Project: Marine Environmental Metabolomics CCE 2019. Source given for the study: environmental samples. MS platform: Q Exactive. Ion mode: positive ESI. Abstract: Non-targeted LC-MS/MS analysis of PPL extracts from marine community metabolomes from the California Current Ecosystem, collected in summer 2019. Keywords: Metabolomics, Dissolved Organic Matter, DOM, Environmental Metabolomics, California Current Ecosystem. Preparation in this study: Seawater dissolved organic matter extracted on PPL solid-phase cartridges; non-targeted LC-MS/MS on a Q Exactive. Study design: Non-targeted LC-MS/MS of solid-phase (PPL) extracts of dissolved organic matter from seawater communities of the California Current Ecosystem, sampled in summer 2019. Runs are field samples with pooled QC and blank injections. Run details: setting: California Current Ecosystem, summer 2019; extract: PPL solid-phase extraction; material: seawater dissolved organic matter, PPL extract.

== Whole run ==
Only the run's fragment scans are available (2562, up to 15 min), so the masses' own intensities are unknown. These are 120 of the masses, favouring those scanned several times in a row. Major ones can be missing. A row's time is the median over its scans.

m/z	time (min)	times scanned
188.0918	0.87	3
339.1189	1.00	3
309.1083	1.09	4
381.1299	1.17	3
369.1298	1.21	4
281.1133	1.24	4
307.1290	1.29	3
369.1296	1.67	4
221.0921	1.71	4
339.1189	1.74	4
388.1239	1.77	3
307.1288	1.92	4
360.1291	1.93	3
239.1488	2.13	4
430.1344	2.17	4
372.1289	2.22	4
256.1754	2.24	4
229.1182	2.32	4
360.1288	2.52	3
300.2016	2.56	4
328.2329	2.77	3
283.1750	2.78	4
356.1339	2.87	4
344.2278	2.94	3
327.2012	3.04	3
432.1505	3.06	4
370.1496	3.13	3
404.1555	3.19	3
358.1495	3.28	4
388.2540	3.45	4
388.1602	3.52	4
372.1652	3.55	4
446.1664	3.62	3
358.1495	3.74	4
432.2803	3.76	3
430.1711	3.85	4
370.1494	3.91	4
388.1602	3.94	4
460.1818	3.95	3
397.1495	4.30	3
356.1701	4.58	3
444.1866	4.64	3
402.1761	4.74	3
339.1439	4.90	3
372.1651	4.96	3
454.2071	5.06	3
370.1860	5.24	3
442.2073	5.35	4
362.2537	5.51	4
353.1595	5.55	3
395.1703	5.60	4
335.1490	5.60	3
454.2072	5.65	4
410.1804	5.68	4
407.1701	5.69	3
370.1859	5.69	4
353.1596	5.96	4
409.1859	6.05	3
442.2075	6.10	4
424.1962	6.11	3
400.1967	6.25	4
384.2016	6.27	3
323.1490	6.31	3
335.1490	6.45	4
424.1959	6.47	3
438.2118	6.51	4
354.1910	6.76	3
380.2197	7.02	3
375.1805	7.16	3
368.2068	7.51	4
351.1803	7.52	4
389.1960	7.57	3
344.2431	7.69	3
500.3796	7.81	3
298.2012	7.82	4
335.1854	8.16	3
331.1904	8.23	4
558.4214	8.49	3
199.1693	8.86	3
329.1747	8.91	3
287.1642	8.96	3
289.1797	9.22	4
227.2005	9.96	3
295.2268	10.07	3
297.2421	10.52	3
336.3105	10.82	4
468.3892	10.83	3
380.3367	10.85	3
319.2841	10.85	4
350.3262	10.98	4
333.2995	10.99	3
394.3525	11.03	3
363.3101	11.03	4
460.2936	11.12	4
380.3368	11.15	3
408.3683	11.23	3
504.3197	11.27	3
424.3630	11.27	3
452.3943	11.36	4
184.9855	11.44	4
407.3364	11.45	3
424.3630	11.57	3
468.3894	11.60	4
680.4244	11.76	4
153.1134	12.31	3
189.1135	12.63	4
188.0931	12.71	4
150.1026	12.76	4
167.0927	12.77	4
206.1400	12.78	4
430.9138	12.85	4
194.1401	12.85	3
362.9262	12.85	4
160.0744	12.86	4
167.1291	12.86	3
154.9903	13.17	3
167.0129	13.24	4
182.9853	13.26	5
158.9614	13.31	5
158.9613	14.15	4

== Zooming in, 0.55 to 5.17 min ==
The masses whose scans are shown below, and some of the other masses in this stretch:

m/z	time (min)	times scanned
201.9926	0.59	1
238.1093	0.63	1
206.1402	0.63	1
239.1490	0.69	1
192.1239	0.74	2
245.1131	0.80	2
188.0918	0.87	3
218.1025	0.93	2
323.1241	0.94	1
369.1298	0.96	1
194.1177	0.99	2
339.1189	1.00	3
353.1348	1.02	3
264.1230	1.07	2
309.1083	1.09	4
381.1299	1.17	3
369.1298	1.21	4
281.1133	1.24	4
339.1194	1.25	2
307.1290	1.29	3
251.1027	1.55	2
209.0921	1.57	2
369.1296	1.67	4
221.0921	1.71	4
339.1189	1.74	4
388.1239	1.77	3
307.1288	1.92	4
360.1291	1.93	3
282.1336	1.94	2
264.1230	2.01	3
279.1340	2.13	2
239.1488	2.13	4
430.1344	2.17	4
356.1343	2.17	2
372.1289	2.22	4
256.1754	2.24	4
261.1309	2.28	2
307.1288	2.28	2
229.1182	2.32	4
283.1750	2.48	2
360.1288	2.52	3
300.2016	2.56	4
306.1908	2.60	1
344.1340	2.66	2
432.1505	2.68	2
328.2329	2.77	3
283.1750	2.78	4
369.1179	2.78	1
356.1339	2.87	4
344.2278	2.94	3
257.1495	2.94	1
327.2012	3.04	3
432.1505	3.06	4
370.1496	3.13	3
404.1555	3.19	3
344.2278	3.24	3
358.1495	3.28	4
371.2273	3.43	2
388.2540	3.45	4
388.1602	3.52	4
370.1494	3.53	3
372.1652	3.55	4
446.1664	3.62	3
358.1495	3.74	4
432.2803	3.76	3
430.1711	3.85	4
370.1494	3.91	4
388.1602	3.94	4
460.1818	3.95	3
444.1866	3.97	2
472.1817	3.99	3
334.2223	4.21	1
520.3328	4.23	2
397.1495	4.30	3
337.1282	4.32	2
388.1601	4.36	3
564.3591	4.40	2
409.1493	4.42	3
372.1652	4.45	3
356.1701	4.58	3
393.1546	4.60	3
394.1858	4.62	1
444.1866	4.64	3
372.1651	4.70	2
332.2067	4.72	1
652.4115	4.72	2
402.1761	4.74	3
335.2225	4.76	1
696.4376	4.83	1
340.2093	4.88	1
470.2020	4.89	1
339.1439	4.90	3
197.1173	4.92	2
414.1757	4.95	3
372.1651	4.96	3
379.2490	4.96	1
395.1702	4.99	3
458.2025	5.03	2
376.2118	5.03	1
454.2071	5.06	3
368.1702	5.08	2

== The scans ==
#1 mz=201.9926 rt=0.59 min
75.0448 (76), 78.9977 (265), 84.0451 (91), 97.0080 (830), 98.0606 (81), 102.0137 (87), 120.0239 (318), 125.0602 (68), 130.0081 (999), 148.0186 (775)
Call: No formula scored well. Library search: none.

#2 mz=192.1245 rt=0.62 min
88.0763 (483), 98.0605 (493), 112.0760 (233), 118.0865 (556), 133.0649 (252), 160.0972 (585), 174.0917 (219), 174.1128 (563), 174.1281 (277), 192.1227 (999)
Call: Fragments with one fitting formula: 174.1128 C8H16NO3+, 160.0972 C7H14NO3+, 118.0865 C5H12NO2+, 88.0763 C4H10NO+. No formula scored well. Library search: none.

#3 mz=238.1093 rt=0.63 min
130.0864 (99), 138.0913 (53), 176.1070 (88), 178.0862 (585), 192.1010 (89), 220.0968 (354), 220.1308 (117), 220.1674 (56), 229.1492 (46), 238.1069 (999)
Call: Fragments with one fitting formula: 130.0864 C6H12NO2+. No formula scored well. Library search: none.

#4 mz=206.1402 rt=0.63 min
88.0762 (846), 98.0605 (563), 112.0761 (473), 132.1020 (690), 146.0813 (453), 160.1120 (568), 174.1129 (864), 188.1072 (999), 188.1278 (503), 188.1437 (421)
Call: Fragments with one fitting formula: 174.1129 C8H16NO3+, 160.1120 C11H14N+, 146.0813 C6H12NO3+, 132.1020 C6H14NO2+, 88.0762 C4H10NO+. No formula scored well. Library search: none.

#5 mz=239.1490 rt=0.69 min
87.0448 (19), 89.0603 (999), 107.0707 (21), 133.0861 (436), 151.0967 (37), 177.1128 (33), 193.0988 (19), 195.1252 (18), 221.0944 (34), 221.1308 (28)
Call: Fragments: 133.0861 C6H13O3+, 89.0603 C4H9O2+. Likely pentaethylene glycol, OCCOCCOCCOCCOCCO (C10H22O6, [M+H]+). (p = 0.84).
Possible structures for C10H22O6 [M+H]+ (probability): pentaethylene glycol, OCCOCCOCCOCCOCCO: 0.84; not listed: 0.16

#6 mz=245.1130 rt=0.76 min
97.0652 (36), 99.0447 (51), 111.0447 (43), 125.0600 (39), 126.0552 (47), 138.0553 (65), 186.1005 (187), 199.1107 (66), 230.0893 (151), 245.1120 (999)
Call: Fragments with one fitting formula: 138.0553 C7H8NO2+, 126.0552 C6H8NO2+, 125.0600 C7H9O2+, 111.0447 C6H7O2+, 99.0447 C5H7O2+. No formula scored well. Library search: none.

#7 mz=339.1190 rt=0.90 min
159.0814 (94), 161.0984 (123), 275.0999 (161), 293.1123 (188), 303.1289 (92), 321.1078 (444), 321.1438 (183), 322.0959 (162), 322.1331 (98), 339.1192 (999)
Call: Ion formula probably C15H19N2O7+. (p = 0.82)

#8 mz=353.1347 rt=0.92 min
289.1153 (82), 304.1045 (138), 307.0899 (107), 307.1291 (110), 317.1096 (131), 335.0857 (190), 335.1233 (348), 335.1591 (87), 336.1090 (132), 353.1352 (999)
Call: Mass differences fit NH3 to 336.1090, CH2O2 to 307.1291. Ion formula probably C16H21N2O7+. A better scan would help confirm this. (p = 0.83)

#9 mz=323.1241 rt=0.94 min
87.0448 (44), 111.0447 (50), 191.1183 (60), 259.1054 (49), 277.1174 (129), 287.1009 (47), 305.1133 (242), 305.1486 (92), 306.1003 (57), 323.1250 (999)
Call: Mass differences fit H2O to 305.1133. Assigned product ions: 305.1133 C15H17N2O5+, 191.1183 C11H15N2O+. Ion formula probably C15H19N2O6+. (p = 0.63)

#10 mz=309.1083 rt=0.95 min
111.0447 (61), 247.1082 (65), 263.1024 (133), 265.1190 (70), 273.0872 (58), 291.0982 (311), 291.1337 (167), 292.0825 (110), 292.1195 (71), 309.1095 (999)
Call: Mass differences fit NH3 to 292.0825, H2O to 291.0982, CO2 to 265.1190, CH2O2 to 263.1024. Fragment formulas: 292.0825 C14H14NO6+, 291.0982 C14H15N2O5+, 263.1024 C13H15N2O4+. Likely formula C14H16N2O6 ([M+H]+, ion C14H17N2O6+). (p = 0.82).
Possible structures for C14H16N2O6 [M+H]+ (probability): Indicaxanthin, O=C([O-])C1=CC(=CC=[N+]2CCCC2C(=O)O)CC(C(=O)O)N1: 0.10; not listed: 0.90

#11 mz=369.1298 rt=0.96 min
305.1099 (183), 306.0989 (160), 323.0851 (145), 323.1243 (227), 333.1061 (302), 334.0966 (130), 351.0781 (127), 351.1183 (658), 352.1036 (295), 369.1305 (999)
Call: Mass differences fit NH3 to 352.1036, CH2O2 to 323.1243. Ion formula probably C17H25N2O3S2+. A better scan would help confirm this.

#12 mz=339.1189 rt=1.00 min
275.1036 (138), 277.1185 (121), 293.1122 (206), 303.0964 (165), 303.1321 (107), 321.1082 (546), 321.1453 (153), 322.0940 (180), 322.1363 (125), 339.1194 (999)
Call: Mass differences fit NH3 to 322.0940, H2O to 321.1082, CH2O2 + H2O to 275.1036. Fragment formulas: 321.1082 C15H17N2O6+, 277.1185 C14H17N2O4+, 275.1036 C14H15N2O4+. Likely formula C15H18N2O7 ([M+H]+, ion C15H19N2O7+). (p = 0.85)

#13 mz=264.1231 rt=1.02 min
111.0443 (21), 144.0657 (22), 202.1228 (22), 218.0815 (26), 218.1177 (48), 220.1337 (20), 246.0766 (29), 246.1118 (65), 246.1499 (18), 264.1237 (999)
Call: Mass differences fit CO2 to 220.1337, CH2O2 to 218.1177, C2H6O to 218.0815. Fragments: 218.1177 C13H16NO2+, 218.0815 C12H12NO3+, 202.1228 C13H16NO+. Ion formula C14H18NO4+; adduct and structure open. (p = 0.97)

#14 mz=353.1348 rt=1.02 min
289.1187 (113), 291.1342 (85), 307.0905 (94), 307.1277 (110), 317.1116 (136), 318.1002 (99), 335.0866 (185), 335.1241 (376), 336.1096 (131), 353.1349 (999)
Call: Mass differences fit NH3 to 336.1096, H2O to 335.1241, CH2O2 + H2O to 289.1187. Fragments: 335.1241 C16H19N2O6+, 291.1342 C15H19N2O4+, 289.1187 C15H17N2O4+. Ion formula probably C16H21N2O7+. (p = 0.85)

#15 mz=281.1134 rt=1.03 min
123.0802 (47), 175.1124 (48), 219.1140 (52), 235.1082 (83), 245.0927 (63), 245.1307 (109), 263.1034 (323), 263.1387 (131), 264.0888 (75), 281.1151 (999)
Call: Mass differences fit H2O to 263.1034, 2 H2O to 245.0927, CH2O2 to 235.1082. Ion formula C13H17N2O5+; adduct and structure open. A better scan would help confirm this. (p = 0.97)

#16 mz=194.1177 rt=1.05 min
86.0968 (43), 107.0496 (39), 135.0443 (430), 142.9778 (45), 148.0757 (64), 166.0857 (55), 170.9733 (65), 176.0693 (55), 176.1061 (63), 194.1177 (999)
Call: Mass differences fit C2H4 to 166.0857, C2H6O to 148.0757, C3H9N to 135.0443. Likely formula C11H15NO2 ([M+H]+, ion C11H16NO2+). A better scan would help confirm this. (p = 0.80)

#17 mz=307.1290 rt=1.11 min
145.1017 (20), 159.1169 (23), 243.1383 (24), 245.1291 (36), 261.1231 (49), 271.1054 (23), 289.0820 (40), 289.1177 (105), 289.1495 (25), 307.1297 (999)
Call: Mass differences fit CH2O2 to 261.1231. Fragment formulas: 261.1231 C14H17N2O3+, 245.1291 C14H17N2O2+. Likely formula C15H18N2O5 ([M+H]+, ion C15H19N2O5+). (p = 0.80)

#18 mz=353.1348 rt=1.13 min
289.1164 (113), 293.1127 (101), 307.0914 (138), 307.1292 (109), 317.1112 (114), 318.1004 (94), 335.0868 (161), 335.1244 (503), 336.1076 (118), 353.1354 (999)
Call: Mass differences fit H2O to 335.1244, CH2O2 to 307.1292. Ion formula probably C16H21N2O7+. A better scan would help confirm this. (p = 0.81)

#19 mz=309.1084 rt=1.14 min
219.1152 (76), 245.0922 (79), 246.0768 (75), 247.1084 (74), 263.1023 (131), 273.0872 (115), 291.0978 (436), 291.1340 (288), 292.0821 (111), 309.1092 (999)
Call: Mass differences fit NH3 to 292.0821, H2O to 291.0978, 2 H2O to 273.0872, CH2O2 + H2O to 245.0922. Likely formula C14H16N2O6 ([M+H]+, ion C14H17N2O6+). (p = 0.83).
Possible structures for C14H16N2O6 [M+H]+ (probability): Indicaxanthin, O=C([O-])C1=CC(=CC=[N+]2CCCC2C(=O)O)CC(C(=O)O)N1: 0.10; not listed: 0.90

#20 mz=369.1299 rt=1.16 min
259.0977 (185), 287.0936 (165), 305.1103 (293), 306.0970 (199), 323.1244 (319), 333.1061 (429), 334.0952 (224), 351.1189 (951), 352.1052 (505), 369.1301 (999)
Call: Mass differences fit NH3 to 352.1052, CH2O2 to 323.1244. Ion formula probably C16H21N2O8+. A better scan would help confirm this. (p = 0.82)

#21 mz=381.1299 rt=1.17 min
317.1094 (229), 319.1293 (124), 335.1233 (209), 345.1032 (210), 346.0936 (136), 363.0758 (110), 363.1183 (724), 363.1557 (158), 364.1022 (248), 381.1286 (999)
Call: Mass differences fit H2O + NH3 to 346.0936. Ion formula probably C17H21N2O8+. A better scan would help confirm this.

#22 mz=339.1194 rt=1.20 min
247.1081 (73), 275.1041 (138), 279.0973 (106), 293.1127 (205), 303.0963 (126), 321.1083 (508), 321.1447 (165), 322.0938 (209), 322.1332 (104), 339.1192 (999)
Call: Mass differences fit NH3 to 322.0938, CH2O2 + H2O to 275.1041. Likely formula C15H18N2O7 ([M+H]+, ion C15H19N2O7+). (p = 0.85)

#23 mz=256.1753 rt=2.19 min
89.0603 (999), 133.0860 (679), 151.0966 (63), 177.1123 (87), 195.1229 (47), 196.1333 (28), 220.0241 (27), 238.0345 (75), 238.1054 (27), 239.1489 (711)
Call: C10H22O6, seen as [M+NH4]+; assigned to pentaethylene glycol, OCCOCCOCCOCCOCCO. (p = 0.91). Class: Organooxygen compounds.
Possible structures for C10H22O6 [M+NH4]+ (probability): pentaethylene glycol, OCCOCCOCCOCCOCCO: 0.91; not listed: 0.09

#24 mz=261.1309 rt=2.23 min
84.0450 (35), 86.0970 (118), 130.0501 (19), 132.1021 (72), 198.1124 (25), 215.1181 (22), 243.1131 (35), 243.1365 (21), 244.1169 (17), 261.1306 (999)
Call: Appears at about the same time as scan 23, and together they fit one molecule, C10H22O6, as [M+NH4]+ there and [M+Na]+ here. From this scan alone: Fragments with one fitting formula: 132.1021 C6H14NO2+, 86.0970 C5H12N+, 84.0450 C4H6NO+. Commonly read as 86.0970 (leucine or isoleucine immonium), 84.0450 (glutamate or glutamine fragment), though other structures fit. No formula scored well. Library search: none.

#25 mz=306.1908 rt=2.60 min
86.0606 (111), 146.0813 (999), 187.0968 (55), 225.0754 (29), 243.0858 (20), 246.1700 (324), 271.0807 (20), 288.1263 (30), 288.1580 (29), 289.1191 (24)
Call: Mass differences fit C2H4O2 to 246.1700. Fragments: 246.1700 C12H24NO4+, 146.0813 C6H12NO3+. Ion formula probably C14H28NO6+. (p = 0.71)

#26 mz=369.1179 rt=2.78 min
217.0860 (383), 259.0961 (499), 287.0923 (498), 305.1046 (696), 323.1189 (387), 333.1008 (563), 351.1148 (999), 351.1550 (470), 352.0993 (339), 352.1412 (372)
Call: No formula scored well. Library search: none.

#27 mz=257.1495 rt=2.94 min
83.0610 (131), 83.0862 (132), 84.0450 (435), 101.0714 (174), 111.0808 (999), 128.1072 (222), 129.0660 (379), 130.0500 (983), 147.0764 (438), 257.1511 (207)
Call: Mass differences fit C5H7NO3 to 128.1072. Likely formula C12H20N2O4 ([M+H]+, ion C12H21N2O4+). (p = 0.72). Class: Carboxylic acids and derivatives.
Possible structures for C12H20N2O4 [M+H]+ (probability): N(2)-[(2E)-3-methylhex-2-enoyl]-glutamine, CCCC(C)=CC(=O)NC(CCC(N)=O)C(=O)O: 0.17; 5-amino-2-(hept-2-enoylamino)-5-oxopentanoic acid, CCCCC=CC(=O)NC(CCC(N)=O)C(=O)O (in silico): 0.06; not listed: 0.77

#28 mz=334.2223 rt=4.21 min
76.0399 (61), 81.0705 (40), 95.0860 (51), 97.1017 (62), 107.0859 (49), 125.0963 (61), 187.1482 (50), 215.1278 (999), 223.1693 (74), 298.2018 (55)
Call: Ion formula probably C16H32NO6+. This spectrum alone may not be enough to confirm it. (p = 0.65)

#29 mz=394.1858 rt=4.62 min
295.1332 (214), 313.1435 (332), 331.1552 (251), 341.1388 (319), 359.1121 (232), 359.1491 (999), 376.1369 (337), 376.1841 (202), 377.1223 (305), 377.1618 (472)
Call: Mass differences fit H2O + NH3 to 359.1491. No formula scored well. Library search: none.

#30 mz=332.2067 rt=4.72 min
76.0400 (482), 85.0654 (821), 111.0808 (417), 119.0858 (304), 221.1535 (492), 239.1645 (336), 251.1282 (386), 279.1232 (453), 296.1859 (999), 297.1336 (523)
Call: Mass differences fit 2 H2O to 296.1859. Assigned product ions: 296.1859 C16H26NO4+, 85.0654 C5H9O+. Likely formula C16H29NO6 ([M+H]+, ion C16H30NO6+). (p = 0.84)

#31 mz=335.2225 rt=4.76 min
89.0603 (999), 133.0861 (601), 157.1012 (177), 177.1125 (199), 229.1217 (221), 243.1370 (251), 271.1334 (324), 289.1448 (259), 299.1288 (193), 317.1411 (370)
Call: Likely formula C20H30O4 ([M+H]+, ion C20H31O4+).

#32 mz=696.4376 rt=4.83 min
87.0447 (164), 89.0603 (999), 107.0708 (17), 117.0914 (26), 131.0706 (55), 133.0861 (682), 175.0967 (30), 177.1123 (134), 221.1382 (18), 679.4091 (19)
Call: Likely HO-PEG15-OH, OCCOCCOCCOCCOCCOCCOCCOCCOCCOCCOCCOCCOCCOCCOCCO (C30H62O16, [M+NH4]+). (p = 0.89). Class: Organooxygen compounds.
Possible structures for C30H62O16 [M+NH4]+ (probability): HO-PEG15-OH, OCCOCCOCCOCCOCCOCCOCCOCCOCCOCCOCCOCCOCCOCCOCCO: 0.89; not listed: 0.11

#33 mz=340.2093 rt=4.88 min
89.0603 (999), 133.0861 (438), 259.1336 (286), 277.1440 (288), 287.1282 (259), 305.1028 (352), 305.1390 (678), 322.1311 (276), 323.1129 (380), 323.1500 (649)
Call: Fragments with one fitting formula: 133.0861 C6H13O3+, 89.0603 C4H9O2+. Commonly read as 133.0861 (polyethylene glycol unit), 89.0603 (polyethylene glycol unit), though other structures fit. No formula scored well. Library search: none.

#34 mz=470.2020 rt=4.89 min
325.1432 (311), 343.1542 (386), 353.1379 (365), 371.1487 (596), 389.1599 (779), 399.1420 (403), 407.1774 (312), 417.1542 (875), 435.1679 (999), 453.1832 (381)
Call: Likely formula C22H28O10 ([M+NH4]+, ion C22H32NO10+).

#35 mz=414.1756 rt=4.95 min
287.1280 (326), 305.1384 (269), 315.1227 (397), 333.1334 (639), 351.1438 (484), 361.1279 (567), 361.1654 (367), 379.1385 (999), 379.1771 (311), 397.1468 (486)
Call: Mass differences fit H2O + NH3 to 379.1385. Likely formula C19H24O9 ([M+NH4]+, ion C19H28NO9+). (p = 0.97)

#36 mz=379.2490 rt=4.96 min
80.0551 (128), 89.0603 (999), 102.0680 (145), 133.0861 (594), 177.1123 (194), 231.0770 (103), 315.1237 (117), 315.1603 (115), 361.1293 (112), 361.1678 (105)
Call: Ion formula probably C22H35O5+. (p = 0.76)

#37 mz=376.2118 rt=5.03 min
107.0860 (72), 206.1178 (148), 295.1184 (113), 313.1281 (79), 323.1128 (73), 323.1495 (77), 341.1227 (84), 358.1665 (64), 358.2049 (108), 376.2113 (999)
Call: Likely formula C21H29NO5 ([M+H]+, ion C21H30NO5+). A better scan would help confirm this. (p = 0.71)

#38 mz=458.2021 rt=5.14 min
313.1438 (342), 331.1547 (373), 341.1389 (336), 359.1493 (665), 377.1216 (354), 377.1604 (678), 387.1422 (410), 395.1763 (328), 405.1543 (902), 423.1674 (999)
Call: Likely formula C21H28O10 ([M+NH4]+, ion C21H32NO10+). (p = 0.97)

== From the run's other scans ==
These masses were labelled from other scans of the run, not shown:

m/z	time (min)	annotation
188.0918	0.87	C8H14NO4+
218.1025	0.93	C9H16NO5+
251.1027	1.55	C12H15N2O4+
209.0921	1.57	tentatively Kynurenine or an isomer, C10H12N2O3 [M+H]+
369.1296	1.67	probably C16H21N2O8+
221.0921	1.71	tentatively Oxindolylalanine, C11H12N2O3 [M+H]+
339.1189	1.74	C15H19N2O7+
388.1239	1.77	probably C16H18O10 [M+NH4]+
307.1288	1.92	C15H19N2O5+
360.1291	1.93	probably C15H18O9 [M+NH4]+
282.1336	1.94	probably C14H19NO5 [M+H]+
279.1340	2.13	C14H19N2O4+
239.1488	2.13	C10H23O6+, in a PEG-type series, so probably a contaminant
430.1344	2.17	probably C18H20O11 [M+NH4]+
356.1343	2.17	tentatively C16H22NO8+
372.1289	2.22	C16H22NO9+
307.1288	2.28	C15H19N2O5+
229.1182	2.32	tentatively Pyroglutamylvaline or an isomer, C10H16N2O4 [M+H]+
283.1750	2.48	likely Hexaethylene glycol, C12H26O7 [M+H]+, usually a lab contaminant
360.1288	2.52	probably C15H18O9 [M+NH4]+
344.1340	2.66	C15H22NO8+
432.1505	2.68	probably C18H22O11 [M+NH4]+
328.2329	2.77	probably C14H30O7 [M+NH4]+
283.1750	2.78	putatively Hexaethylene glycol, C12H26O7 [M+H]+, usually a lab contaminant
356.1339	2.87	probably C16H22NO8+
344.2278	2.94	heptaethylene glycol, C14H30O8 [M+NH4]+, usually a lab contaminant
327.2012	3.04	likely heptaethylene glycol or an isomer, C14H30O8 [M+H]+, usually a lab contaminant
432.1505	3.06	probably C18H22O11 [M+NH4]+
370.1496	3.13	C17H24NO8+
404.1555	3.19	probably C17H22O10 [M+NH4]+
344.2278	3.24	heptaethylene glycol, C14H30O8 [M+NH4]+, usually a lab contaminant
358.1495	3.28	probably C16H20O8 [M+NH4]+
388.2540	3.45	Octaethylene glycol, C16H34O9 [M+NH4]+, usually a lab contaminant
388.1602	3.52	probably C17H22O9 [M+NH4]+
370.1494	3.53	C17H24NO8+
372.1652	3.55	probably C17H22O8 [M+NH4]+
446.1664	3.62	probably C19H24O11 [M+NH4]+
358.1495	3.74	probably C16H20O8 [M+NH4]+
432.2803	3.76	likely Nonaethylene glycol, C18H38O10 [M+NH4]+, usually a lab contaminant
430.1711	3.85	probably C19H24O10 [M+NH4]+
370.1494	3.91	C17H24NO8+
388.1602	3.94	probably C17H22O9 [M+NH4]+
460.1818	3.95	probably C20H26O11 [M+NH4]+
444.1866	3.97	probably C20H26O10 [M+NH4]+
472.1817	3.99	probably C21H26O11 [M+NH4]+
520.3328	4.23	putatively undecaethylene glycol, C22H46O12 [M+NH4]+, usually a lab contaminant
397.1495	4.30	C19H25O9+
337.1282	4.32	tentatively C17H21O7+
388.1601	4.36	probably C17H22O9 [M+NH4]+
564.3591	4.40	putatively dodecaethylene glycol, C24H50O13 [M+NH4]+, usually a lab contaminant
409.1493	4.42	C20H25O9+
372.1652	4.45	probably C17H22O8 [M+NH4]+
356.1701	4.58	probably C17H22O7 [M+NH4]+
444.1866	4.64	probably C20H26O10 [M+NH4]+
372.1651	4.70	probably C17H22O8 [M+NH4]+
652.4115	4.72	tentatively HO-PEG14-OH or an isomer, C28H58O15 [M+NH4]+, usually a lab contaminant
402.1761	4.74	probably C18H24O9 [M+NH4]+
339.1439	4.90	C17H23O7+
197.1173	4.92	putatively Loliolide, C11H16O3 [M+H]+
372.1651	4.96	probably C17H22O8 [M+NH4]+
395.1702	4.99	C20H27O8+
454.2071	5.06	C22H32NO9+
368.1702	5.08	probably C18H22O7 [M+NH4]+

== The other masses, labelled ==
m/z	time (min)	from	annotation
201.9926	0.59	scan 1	unknown
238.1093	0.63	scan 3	unknown
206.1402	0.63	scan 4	unknown
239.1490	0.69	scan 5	likely pentaethylene glycol, C10H22O6 [M+H]+, usually a lab contaminant
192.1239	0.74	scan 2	unknown
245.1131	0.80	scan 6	unknown
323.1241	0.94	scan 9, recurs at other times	tentatively C15H19N2O6+ (perhaps background, or a peak's tail)
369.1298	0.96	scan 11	tentatively C17H25N2O3S2+
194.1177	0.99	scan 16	probably C11H15NO2 [M+H]+
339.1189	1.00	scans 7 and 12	probably C15H18N2O7 [M+H]+
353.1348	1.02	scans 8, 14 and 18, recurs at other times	tentatively C16H21N2O7+ (perhaps background, or a peak's tail)
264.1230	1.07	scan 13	C14H18NO4+
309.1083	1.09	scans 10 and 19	probably C14H16N2O6 [M+H]+
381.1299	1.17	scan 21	tentatively C17H21N2O8+
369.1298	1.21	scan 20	tentatively C16H21N2O8+
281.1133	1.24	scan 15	probably C13H17N2O5+
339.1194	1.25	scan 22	probably C15H18N2O7 [M+H]+
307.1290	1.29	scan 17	probably C15H18N2O5 [M+H]+
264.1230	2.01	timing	probably [M+H-H2O]+ of the molecule that gives 282.1336 (C14H19NO5)
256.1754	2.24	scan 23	pentaethylene glycol, C10H22O6 [M+NH4]+, usually a lab contaminant
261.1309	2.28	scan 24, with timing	probably [M+Na]+ of the molecule that gives 256.1754 (pentaethylene glycol), usually a lab contaminant
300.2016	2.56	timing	probably [M+NH4]+ of the molecule that gives 283.1750 (likely Hexaethylene glycol), usually a lab contaminant
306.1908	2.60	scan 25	tentatively C14H28NO6+
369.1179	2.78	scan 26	unknown
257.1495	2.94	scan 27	probably C12H20N2O4 [M+H]+
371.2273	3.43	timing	probably [M+H]+ of the molecule that gives 388.2540 (Octaethylene glycol), usually a lab contaminant
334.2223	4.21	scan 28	tentatively C16H32NO6+
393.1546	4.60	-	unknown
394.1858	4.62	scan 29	unknown
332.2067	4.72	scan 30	probably C16H29NO6 [M+H]+
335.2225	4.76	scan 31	probably C20H30O4 [M+H]+
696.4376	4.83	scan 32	likely HO-PEG15-OH, C30H62O16 [M+NH4]+, usually a lab contaminant
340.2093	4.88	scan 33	unknown
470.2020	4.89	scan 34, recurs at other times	probably C22H28O10 [M+NH4]+ (perhaps background, or a peak's tail)
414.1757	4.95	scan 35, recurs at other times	probably C19H24O9 [M+NH4]+ (perhaps background, or a peak's tail)
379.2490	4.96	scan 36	tentatively C22H35O5+
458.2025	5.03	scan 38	probably C21H28O10 [M+NH4]+
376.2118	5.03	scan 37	probably C21H29NO5 [M+H]+

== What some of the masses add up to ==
- At 1.94 min, 2 masses probably come from one molecule, C14H19NO5: 282.1336 [M+H]+ and 264.1230 [M+H-H2O]+.
- At 2.24 min, 2 masses probably come from one molecule, pentaethylene glycol (C10H22O6), usually a lab contaminant: 256.1754 [M+NH4]+ and 261.1309 [M+Na]+.
- At 2.48 min, 2 masses probably come from one molecule, likely Hexaethylene glycol (C12H26O7), usually a lab contaminant: 283.1750 [M+H]+ and 300.2016 [M+NH4]+.
- At 3.45 min, 2 masses probably come from one molecule, Octaethylene glycol (C16H34O9), usually a lab contaminant: 388.2540 [M+NH4]+ and 371.2273 [M+H]+.